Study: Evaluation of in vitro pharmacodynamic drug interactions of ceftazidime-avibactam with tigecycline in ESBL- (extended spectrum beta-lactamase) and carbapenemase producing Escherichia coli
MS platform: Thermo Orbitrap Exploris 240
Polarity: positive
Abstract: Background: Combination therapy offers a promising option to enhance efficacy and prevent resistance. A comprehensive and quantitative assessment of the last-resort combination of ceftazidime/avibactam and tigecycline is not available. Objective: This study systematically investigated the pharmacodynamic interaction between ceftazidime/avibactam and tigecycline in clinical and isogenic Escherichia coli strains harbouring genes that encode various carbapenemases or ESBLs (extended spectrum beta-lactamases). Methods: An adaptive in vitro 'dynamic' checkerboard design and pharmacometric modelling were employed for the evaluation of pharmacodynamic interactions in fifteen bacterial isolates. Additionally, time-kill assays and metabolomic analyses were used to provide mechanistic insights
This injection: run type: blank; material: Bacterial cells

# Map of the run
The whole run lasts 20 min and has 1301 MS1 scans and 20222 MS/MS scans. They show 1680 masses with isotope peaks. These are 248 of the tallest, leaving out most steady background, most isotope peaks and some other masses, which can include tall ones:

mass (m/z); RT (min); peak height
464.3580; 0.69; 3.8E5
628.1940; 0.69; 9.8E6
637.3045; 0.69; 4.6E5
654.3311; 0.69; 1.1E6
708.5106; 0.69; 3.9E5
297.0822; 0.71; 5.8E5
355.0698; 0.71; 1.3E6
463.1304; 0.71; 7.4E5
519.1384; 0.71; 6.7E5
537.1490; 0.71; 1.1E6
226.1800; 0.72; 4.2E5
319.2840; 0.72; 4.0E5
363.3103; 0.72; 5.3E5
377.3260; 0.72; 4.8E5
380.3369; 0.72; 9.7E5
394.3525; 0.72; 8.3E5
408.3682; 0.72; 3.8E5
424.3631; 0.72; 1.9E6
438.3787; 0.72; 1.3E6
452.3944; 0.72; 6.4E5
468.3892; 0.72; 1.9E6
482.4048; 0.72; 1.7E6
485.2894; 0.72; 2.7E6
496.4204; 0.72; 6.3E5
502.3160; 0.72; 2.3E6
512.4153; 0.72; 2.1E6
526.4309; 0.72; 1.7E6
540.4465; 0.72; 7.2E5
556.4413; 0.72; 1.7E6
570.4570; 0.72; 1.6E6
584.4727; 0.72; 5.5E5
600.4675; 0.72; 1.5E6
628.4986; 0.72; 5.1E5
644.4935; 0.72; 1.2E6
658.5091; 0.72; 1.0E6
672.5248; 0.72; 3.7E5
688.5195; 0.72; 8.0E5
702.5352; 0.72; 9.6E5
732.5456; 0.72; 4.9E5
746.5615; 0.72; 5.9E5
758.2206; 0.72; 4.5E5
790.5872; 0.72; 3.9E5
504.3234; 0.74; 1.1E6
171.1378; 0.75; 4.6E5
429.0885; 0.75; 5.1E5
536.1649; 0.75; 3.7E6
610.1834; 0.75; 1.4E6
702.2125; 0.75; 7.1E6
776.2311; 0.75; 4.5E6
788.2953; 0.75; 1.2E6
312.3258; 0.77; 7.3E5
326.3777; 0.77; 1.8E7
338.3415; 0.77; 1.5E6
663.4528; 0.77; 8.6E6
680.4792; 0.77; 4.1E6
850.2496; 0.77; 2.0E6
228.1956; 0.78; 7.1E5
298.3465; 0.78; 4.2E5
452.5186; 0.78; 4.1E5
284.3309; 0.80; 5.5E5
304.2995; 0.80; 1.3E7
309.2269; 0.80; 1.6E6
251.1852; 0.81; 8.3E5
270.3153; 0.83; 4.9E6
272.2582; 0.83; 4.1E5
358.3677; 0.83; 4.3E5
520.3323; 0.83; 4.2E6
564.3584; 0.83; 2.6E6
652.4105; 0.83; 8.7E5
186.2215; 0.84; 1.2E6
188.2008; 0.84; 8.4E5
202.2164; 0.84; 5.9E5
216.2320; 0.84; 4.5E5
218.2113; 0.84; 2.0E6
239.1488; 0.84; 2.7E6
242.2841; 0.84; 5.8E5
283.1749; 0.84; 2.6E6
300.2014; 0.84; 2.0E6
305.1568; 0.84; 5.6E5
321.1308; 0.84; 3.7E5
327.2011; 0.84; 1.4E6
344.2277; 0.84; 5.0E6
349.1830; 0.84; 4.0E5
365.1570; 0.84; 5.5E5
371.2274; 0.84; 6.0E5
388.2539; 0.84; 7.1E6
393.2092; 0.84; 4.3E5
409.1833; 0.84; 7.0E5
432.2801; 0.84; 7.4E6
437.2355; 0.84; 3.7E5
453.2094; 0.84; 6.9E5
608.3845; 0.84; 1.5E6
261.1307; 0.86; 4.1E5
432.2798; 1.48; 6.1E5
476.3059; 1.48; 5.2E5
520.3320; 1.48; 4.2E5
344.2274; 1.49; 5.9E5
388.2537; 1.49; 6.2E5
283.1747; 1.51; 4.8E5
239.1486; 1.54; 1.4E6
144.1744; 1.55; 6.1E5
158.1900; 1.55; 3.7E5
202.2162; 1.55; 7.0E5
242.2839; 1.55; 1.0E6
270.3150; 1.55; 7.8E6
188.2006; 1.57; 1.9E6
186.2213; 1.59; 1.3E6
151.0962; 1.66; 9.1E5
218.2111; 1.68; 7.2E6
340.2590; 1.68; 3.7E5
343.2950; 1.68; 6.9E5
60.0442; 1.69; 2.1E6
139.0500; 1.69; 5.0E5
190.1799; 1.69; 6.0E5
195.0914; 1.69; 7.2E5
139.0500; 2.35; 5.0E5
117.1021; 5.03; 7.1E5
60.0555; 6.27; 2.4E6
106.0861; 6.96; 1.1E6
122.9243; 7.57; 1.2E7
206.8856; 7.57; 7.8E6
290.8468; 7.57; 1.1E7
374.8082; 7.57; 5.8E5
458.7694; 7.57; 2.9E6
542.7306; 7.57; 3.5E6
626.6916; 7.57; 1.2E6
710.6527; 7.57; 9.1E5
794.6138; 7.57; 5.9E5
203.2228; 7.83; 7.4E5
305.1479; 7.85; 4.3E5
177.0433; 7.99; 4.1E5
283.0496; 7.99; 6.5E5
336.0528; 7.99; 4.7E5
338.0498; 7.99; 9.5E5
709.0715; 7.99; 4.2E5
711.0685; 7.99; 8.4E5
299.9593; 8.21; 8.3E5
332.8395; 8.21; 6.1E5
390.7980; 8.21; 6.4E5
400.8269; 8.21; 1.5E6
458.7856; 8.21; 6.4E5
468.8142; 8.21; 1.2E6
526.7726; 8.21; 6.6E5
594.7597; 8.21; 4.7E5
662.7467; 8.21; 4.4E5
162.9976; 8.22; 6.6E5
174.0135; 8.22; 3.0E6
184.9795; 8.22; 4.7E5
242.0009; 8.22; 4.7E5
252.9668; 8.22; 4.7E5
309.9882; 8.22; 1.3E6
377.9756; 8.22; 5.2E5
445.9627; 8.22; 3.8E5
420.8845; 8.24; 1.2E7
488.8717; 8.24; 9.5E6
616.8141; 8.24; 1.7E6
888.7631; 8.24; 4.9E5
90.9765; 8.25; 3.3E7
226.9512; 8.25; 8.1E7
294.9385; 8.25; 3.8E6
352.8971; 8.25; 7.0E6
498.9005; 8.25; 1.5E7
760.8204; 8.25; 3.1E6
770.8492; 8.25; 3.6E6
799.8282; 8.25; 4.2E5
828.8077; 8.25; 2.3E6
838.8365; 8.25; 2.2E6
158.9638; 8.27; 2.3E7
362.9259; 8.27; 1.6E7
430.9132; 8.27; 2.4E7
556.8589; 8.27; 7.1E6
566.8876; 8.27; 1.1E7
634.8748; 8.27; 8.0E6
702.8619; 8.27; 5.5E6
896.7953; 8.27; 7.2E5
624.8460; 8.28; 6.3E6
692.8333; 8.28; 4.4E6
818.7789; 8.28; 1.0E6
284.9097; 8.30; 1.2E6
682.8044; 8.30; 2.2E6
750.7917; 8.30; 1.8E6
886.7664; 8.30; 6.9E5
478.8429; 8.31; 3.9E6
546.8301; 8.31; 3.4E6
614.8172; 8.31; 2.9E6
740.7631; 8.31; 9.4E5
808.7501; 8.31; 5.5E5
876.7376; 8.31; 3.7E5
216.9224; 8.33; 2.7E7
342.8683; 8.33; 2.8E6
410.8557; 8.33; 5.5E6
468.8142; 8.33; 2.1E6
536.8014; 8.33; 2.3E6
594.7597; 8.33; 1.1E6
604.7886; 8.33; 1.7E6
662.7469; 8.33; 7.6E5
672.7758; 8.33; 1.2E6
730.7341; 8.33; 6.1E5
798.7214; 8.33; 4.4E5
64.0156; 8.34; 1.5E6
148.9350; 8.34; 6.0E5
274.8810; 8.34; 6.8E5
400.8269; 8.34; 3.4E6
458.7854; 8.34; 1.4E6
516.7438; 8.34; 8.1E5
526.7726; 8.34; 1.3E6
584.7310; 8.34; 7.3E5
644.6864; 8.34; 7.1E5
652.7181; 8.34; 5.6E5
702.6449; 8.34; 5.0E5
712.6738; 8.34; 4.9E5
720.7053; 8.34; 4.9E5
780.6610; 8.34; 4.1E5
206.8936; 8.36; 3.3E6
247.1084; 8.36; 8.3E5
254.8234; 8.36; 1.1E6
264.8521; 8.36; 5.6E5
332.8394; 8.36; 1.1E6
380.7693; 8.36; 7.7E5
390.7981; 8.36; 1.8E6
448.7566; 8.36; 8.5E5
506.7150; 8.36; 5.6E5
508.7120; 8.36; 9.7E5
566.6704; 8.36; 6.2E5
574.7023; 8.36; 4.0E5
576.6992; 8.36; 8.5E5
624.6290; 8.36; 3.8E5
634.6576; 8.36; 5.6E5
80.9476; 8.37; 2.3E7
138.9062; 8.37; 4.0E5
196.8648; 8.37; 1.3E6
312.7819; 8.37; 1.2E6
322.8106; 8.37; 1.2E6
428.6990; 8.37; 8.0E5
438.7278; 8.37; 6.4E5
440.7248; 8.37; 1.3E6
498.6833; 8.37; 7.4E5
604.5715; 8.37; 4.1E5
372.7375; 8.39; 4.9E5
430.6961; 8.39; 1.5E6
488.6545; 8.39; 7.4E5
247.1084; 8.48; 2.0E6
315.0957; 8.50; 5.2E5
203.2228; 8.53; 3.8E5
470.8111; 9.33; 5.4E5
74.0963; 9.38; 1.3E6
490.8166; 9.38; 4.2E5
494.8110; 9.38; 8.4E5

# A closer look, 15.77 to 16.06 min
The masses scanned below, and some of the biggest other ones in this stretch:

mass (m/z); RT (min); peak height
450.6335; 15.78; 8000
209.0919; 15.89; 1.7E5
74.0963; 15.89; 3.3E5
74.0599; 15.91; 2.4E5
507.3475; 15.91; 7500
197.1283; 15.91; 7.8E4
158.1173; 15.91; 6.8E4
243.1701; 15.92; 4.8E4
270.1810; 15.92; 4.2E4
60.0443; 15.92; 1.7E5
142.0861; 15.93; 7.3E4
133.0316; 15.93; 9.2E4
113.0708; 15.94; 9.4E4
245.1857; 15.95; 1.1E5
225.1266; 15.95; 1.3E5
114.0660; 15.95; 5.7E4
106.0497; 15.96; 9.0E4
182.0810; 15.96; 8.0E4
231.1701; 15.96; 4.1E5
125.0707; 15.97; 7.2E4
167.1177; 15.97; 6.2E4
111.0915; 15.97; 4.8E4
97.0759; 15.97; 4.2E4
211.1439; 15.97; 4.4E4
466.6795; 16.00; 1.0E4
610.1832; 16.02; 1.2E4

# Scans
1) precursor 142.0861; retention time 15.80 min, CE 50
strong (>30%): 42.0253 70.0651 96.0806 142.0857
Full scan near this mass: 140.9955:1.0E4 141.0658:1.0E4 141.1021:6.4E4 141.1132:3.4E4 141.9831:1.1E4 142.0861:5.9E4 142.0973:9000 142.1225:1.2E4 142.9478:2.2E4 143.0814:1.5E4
The ion is C7H12NO2+.
Peak assignments:
142.0857 = precursor
96.0806 = C6H10N+
70.0651 = C4H8N+

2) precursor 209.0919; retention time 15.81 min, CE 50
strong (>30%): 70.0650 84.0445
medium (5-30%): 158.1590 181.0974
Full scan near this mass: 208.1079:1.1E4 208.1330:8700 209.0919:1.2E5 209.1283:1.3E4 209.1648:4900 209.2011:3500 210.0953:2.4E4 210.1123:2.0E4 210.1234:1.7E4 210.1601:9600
The ion is C10H13N2O3+.
Candidates, with the chance of each:
0.21 1,7-diazatricyclo[7.3.0.03,7]dodecane-2,6,8-trione, O=C1C2CCC(=O)N2C(=O)C2CCCN12 as [M+H]+
0.10 Cyclo(Pro-Glu), O=C(O)CCC1NC(=O)C2CCCN2C1=O as [M+H-H2O]+
0.06 PyroGlu-Pro, O=C1CCC(C(=O)N2CCCC2C(=O)O)N1 as [M+H-H2O]+
0.63 something else
Peak assignments:
181.0974 = C9H13N2O2+
84.0445 = C4H6NO+
70.0650 = C4H8N+

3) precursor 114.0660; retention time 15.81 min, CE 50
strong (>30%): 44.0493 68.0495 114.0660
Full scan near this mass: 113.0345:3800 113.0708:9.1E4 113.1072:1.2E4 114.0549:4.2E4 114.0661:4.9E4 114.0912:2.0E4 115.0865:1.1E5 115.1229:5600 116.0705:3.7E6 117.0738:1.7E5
C4H8N3O+; most likely C4H7N3O as [M+H]+. No structure assigned. The spectrum may be mixed.
Candidates for C4H7N3O [M+H]+, with the chance of each:
0.39 Creatinine, CN1CC(=O)NC1=N
0.61 something else
Peak assignments:
114.0660 = precursor
44.0493 = C2H6N+

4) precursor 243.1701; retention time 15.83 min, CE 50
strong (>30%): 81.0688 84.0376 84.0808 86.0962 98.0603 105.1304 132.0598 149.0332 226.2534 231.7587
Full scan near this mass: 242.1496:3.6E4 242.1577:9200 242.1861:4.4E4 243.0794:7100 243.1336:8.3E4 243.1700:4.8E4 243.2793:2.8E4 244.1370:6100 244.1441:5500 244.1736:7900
The ion is C12H23N2O3+. This scan alone may not settle the call. Some main peaks are unassigned, so the spectrum may be mixed. The spectrum may be mixed.

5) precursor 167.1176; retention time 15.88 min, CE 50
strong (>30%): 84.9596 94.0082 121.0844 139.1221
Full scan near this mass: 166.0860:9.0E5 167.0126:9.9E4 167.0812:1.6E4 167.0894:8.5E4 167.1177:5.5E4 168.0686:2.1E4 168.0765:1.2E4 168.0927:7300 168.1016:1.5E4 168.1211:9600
Tentative composition C9H15N2O+. May be an in-source fragment. Some main peaks are unassigned, so the spectrum may be mixed. The spectrum may be mixed.

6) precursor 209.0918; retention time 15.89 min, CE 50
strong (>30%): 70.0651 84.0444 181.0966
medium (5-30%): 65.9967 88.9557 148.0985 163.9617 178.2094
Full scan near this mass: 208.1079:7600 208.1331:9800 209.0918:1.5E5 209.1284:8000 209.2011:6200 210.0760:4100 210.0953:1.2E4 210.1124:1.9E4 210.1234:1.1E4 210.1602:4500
The ion is C10H13N2O3+. Likely class: Carboxylic acids and derivatives.
Candidates, with the chance of each:
0.21 1,7-diazatricyclo[7.3.0.03,7]dodecane-2,6,8-trione, O=C1C2CCC(=O)N2C(=O)C2CCCN12 as [M+H]+
0.10 Cyclo(Pro-Glu), O=C(O)CCC1NC(=O)C2CCCN2C1=O as [M+H-H2O]+
0.06 PyroGlu-Pro, O=C1CCC(C(=O)N2CCCC2C(=O)O)N1 as [M+H-H2O]+
0.63 something else
Peak assignments:
181.0966 = C9H13N2O2+
84.0444 = C4H6NO+
70.0651 = C4H8N+
65.9967 = C3NO+

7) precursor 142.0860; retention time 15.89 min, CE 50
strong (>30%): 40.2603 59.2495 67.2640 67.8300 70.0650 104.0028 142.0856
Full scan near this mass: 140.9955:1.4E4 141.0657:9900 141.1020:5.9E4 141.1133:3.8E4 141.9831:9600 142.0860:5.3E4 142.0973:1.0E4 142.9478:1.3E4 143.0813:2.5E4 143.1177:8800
The ion is C7H12NO2+. This scan alone may not settle the call. Some main peaks are unassigned, so the spectrum may be mixed.

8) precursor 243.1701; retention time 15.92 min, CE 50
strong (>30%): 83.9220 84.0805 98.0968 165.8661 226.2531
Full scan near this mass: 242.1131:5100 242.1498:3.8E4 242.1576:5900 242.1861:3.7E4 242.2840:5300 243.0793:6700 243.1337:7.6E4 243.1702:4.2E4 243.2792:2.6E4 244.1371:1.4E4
Tentative composition C12H23N2O3+. Some main peaks are unassigned, so the spectrum may be mixed. The spectrum may be mixed.

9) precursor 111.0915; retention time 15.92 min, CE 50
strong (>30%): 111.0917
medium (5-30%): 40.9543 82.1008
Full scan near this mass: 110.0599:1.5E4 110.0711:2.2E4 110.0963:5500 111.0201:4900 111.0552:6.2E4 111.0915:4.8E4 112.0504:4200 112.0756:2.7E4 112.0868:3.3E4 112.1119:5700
Tentative composition C6H11N2+. Another ion of the same compound would help confirm this. The spectrum may be mixed.

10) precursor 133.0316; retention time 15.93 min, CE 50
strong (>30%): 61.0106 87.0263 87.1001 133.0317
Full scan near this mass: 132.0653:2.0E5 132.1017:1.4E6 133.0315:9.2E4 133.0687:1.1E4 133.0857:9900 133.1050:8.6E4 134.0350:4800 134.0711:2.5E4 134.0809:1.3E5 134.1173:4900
The ion is C5H9O2S+.
Peak assignments:
133.0317 = precursor
87.0263 = C4H7S+
61.0106 = C2H5S+

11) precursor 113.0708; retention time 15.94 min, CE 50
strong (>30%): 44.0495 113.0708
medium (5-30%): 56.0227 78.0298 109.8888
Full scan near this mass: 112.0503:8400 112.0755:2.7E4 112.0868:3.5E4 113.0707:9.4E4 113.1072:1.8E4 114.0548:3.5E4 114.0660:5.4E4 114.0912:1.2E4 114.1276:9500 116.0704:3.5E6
Tentative composition C5H9N2O+.
Peak assignments:
113.0708 = precursor
44.0495 = C2H6N+

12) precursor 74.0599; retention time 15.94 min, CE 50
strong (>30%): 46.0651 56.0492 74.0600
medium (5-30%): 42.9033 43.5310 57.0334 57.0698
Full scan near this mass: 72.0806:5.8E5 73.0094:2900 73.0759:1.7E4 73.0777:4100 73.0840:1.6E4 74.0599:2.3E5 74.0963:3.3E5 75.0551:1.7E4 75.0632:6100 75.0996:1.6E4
C3H8NO+; most likely C3H7NO as [M+H]+. No structure assigned. The spectrum may be mixed.
Candidates for C3H7NO [M+H]+, with the chance of each:
0.25 Propanamide, CCC(N)=O
0.12 Acetone oxime, CC(C)=NO
0.12 N-Methylacetamide, CNC(C)=O
0.07 2-aminoprop-2-en-1-ol, C=C(N)CO
0.44 something else
Peak assignments:
74.0600 = precursor
57.0334 = C3H5O+
56.0492 = C3H6N+
46.0651 = C2H8N+

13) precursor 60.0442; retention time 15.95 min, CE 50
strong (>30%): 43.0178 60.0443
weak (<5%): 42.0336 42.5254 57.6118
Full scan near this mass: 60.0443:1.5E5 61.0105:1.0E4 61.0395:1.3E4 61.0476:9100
The ion is C2H6NO+. Likely class: Carboximidic acids and derivatives.
Peak assignments:
60.0443 = precursor
43.0178 = C2H3O+
42.0336 = C2H4N+

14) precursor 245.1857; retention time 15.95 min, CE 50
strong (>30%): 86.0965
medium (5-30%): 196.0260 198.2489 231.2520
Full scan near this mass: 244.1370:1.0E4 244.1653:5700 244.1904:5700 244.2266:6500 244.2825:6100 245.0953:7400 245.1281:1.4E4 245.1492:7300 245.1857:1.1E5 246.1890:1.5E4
The ion is C12H25N2O3+. Likely class: Carboxylic acids and derivatives.
Candidates for C12H24N2O3 [M+H]+, with the chance of each:
0.26 Leucylleucine, CC(C)CC(N)C(=O)NC(CC(C)C)C(=O)O
0.74 something else
Peak assignments:
86.0965 = C5H12N+

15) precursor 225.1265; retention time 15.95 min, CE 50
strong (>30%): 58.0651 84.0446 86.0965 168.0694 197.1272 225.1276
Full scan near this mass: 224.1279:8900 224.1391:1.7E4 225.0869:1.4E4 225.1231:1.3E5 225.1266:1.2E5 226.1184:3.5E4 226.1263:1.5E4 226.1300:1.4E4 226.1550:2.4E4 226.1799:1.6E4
Tentative composition C8H21N2O3S+. The spectrum may be mixed.
Candidates for C8H21N2O3S [M]+, with the chance of each:
0.24 3-aminopropyl-dimethyl-(3-sulfopropyl)azanium, C[N+](C)(CCCN)CCCS(=O)(=O)O
0.76 something else
Peak assignments:
225.1276 = precursor
168.0694 = C5H14NO3S+
86.0965 = C5H12N+
84.0446 = C4H6NO+
58.0651 = C3H8N+

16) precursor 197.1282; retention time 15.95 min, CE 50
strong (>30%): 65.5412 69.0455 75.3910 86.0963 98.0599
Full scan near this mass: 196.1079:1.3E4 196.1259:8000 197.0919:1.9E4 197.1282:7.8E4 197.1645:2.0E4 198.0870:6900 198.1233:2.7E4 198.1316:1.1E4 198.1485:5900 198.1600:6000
C10H17N2O2+; most likely C10H16N2O2 as [M+H]+. No structure assigned.
Peak assignments:
98.0599 = C5H8NO+
86.0963 = C5H12N+
69.0455 = C3H5N2+

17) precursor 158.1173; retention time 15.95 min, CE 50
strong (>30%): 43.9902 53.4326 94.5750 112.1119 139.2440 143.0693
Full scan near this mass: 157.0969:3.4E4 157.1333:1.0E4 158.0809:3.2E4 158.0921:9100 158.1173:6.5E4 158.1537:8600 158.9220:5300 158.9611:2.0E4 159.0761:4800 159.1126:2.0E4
The ion is C8H16NO2+. This scan alone may not settle the call. Some main peaks are unassigned, so the spectrum may be mixed.

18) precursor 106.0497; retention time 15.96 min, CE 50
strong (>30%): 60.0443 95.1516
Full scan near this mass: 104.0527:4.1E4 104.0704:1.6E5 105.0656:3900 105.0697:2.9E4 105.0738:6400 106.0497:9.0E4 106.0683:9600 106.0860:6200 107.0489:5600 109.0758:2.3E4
Tentatively SERINE, NC(CO)C(=O)O (C3H7NO3, [M+H]+). Likely class: Carboxylic acids and derivatives. This scan alone may not settle the call.
Candidates for C3H7NO3 [M+H]+, with the chance of each:
0.70 SERINE, NC(CO)C(=O)O
0.30 something else
Peak assignments:
60.0443 = C2H6NO+

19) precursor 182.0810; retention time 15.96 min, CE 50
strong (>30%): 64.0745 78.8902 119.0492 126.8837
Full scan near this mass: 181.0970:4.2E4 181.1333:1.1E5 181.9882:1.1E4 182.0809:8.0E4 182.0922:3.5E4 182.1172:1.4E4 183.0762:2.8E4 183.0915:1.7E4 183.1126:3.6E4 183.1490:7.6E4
Tentative composition C9H12NO3+. The spectrum may be mixed.

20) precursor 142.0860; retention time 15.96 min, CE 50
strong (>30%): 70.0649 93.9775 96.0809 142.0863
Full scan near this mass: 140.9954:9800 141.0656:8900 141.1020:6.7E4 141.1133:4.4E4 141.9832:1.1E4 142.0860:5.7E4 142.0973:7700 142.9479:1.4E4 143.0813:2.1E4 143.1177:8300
C7H12NO2+; most likely C7H11NO2 as [M+H]+. No structure assigned.
Peak assignments:
142.0863 = precursor
96.0809 = C6H10N+
70.0649 = C4H8N+

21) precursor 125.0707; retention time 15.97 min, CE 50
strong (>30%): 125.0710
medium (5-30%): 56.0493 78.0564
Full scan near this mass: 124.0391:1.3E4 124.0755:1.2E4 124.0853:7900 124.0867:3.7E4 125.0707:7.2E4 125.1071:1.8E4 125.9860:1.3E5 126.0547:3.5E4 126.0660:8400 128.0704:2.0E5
The ion is C6H9N2O+. Another ion of the same compound would help confirm this.

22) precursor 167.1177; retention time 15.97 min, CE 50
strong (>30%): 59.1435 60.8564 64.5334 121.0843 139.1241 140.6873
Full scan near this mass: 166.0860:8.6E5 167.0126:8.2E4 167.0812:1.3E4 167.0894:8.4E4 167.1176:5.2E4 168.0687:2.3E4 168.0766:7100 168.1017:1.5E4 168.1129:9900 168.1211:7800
The ion is C9H15N2O+. May be an in-source fragment. Some main peaks are unassigned, so the spectrum may be mixed. The spectrum may be mixed.

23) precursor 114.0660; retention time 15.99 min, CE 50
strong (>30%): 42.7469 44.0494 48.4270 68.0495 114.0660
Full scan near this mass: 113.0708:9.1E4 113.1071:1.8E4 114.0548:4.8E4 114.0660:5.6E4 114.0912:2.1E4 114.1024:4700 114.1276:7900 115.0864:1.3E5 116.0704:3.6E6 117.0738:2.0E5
C4H8N3O+; most likely C4H7N3O as [M+H]+. No structure assigned. The spectrum may be mixed.

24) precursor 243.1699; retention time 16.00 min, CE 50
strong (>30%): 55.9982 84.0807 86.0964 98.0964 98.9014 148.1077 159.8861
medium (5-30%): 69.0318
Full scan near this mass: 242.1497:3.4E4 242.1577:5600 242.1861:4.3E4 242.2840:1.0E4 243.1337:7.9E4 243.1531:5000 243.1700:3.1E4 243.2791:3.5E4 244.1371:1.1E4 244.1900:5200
Tentative composition C12H23N2O3+. The spectrum may be mixed.
Peak assignments:
98.0964 = C6H12N+
86.0964 = C5H12N+
84.0807 = C5H10N+

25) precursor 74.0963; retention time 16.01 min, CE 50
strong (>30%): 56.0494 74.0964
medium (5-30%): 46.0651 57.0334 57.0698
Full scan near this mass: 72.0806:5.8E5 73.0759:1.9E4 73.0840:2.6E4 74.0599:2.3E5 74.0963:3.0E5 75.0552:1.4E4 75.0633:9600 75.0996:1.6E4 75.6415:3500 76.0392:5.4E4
C4H12N+; most likely C4H11N as [M+H]+. No structure assigned.

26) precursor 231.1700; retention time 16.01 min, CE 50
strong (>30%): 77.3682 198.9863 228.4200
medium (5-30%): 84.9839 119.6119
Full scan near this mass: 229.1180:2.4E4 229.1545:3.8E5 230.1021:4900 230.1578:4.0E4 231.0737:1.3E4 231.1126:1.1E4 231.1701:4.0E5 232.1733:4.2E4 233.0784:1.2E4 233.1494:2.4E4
The ion is C11H23N2O3+. This scan alone may not settle the call. Some main peaks are unassigned, so the spectrum may be mixed.

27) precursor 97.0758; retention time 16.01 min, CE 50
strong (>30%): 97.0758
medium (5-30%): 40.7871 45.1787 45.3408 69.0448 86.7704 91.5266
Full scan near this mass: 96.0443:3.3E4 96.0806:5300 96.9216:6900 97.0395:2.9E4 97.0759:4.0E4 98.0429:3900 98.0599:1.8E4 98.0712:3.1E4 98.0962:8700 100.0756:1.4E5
The ion is C5H9N2+. Another ion of the same compound would help confirm this.

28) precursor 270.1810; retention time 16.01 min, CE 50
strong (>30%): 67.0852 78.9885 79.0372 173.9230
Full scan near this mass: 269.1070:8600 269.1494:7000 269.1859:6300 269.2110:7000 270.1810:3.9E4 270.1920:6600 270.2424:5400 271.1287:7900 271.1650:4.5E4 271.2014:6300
The ion is C13H24N3O3+. This scan alone may not settle the call. Some main peaks are unassigned, so the spectrum may be mixed.

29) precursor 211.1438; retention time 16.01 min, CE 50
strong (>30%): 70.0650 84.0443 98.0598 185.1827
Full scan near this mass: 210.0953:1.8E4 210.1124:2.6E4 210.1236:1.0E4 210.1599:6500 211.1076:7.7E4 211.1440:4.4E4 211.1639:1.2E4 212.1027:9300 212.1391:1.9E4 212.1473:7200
C11H19N2O2+; most likely C11H18N2O2 as [M+H]+. No structure assigned. The spectrum may be mixed.
Candidates for C11H18N2O2 [M+H]+, with the chance of each:
0.26 Cyclo(proline-leucine), CC(C)CC1NC(=O)C2CCCN2C1=O
0.74 something else
Peak assignments:
98.0598 = C5H8NO+
84.0443 = C4H6NO+
70.0650 = C4H8N+

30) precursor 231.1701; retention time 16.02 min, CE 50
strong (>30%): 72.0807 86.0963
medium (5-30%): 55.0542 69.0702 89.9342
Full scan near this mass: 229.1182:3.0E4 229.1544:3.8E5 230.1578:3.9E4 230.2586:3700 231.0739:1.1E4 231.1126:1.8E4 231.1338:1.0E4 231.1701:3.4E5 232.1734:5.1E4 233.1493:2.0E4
[M+H]+ of C11H22N2O3; a weak lead is ValylIsoleucine, CCC(C)C(NC(=O)C(N)C(C)C)C(=O)O or something close to it. Likely class: Carboxylic acids and derivatives.
Peak assignments:
86.0963 = C5H12N+
72.0807 = C4H10N+
69.0702 = C5H9+
55.0542 = C4H7+

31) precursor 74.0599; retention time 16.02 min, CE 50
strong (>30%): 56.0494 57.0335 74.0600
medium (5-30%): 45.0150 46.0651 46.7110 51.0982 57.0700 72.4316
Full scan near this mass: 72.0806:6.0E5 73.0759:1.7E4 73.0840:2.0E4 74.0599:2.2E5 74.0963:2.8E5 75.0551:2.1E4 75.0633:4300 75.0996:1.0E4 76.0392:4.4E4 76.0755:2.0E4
C3H8NO+; most likely C3H7NO as [M+H]+. No structure assigned. The spectrum may be mixed.
Candidates for C3H7NO [M+H]+, with the chance of each:
0.25 Propanamide, CCC(N)=O
0.09 Aminoacetone, CC(=O)CN
0.08 2-aminoprop-2-en-1-ol, C=C(N)CO
0.08 N-Methylacetamide, CNC(C)=O
0.50 something else
Peak assignments:
74.0600 = precursor
57.0335 = C3H5O+
56.0494 = C3H6N+
46.0651 = C2H8N+

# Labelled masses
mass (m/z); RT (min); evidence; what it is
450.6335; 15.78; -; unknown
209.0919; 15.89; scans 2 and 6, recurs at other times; C10H13N2O3+ (perhaps background, or a peak's tail)
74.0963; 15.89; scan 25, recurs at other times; probably C4H11N [M+H]+ (perhaps background, or a peak's tail)
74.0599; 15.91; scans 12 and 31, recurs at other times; probably C3H7NO [M+H]+ (the spectrum may be mixed) (perhaps background, or a peak's tail)
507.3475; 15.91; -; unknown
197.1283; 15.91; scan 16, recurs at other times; probably C10H16N2O2 [M+H]+ (perhaps background, or a peak's tail)
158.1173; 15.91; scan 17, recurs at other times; probably C8H16NO2+ (the spectrum may be mixed) (perhaps background, or a peak's tail)
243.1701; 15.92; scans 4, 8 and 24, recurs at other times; probably C12H23N2O3+ (the spectrum may be mixed) (perhaps background, or a peak's tail)
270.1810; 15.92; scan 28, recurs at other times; probably C13H24N3O3+ (the spectrum may be mixed) (perhaps background, or a peak's tail)
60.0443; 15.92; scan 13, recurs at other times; C2H6NO+ (perhaps background, or a peak's tail)
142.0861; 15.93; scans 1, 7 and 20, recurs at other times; probably C7H11NO2 [M+H]+ (perhaps background, or a peak's tail)
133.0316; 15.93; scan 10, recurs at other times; C5H9O2S+ (perhaps background, or a peak's tail)
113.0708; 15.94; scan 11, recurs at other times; tentatively C5H9N2O+ (perhaps background, or a peak's tail)
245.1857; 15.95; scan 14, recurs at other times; C12H25N2O3+ (perhaps background, or a peak's tail)
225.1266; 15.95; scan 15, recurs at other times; tentatively C8H21N2O3S+ (the spectrum may be mixed) (perhaps background, or a peak's tail)
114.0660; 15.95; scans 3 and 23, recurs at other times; probably C4H7N3O [M+H]+ (the spectrum may be mixed) (perhaps background, or a peak's tail)
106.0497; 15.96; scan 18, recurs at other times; tentatively SERINE, C3H7NO3 [M+H]+ (perhaps background, or a peak's tail)
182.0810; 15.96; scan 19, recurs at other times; tentatively C9H12NO3+ (the spectrum may be mixed) (perhaps background, or a peak's tail)
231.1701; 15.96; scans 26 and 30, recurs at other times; tentatively ValylIsoleucine or an isomer, C11H22N2O3 [M+H]+ (perhaps background, or a peak's tail)
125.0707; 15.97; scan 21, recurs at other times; probably C6H9N2O+ (perhaps background, or a peak's tail)
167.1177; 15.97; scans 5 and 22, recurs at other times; tentatively C9H15N2O+ (the spectrum may be mixed) (perhaps background, or a peak's tail)
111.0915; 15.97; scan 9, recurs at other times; tentatively C6H11N2+ (the spectrum may be mixed) (perhaps background, or a peak's tail)
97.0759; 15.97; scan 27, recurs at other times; probably C5H9N2+ (perhaps background, or a peak's tail)
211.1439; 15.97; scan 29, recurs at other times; probably C11H18N2O2 [M+H]+ (the spectrum may be mixed) (perhaps background, or a peak's tail)
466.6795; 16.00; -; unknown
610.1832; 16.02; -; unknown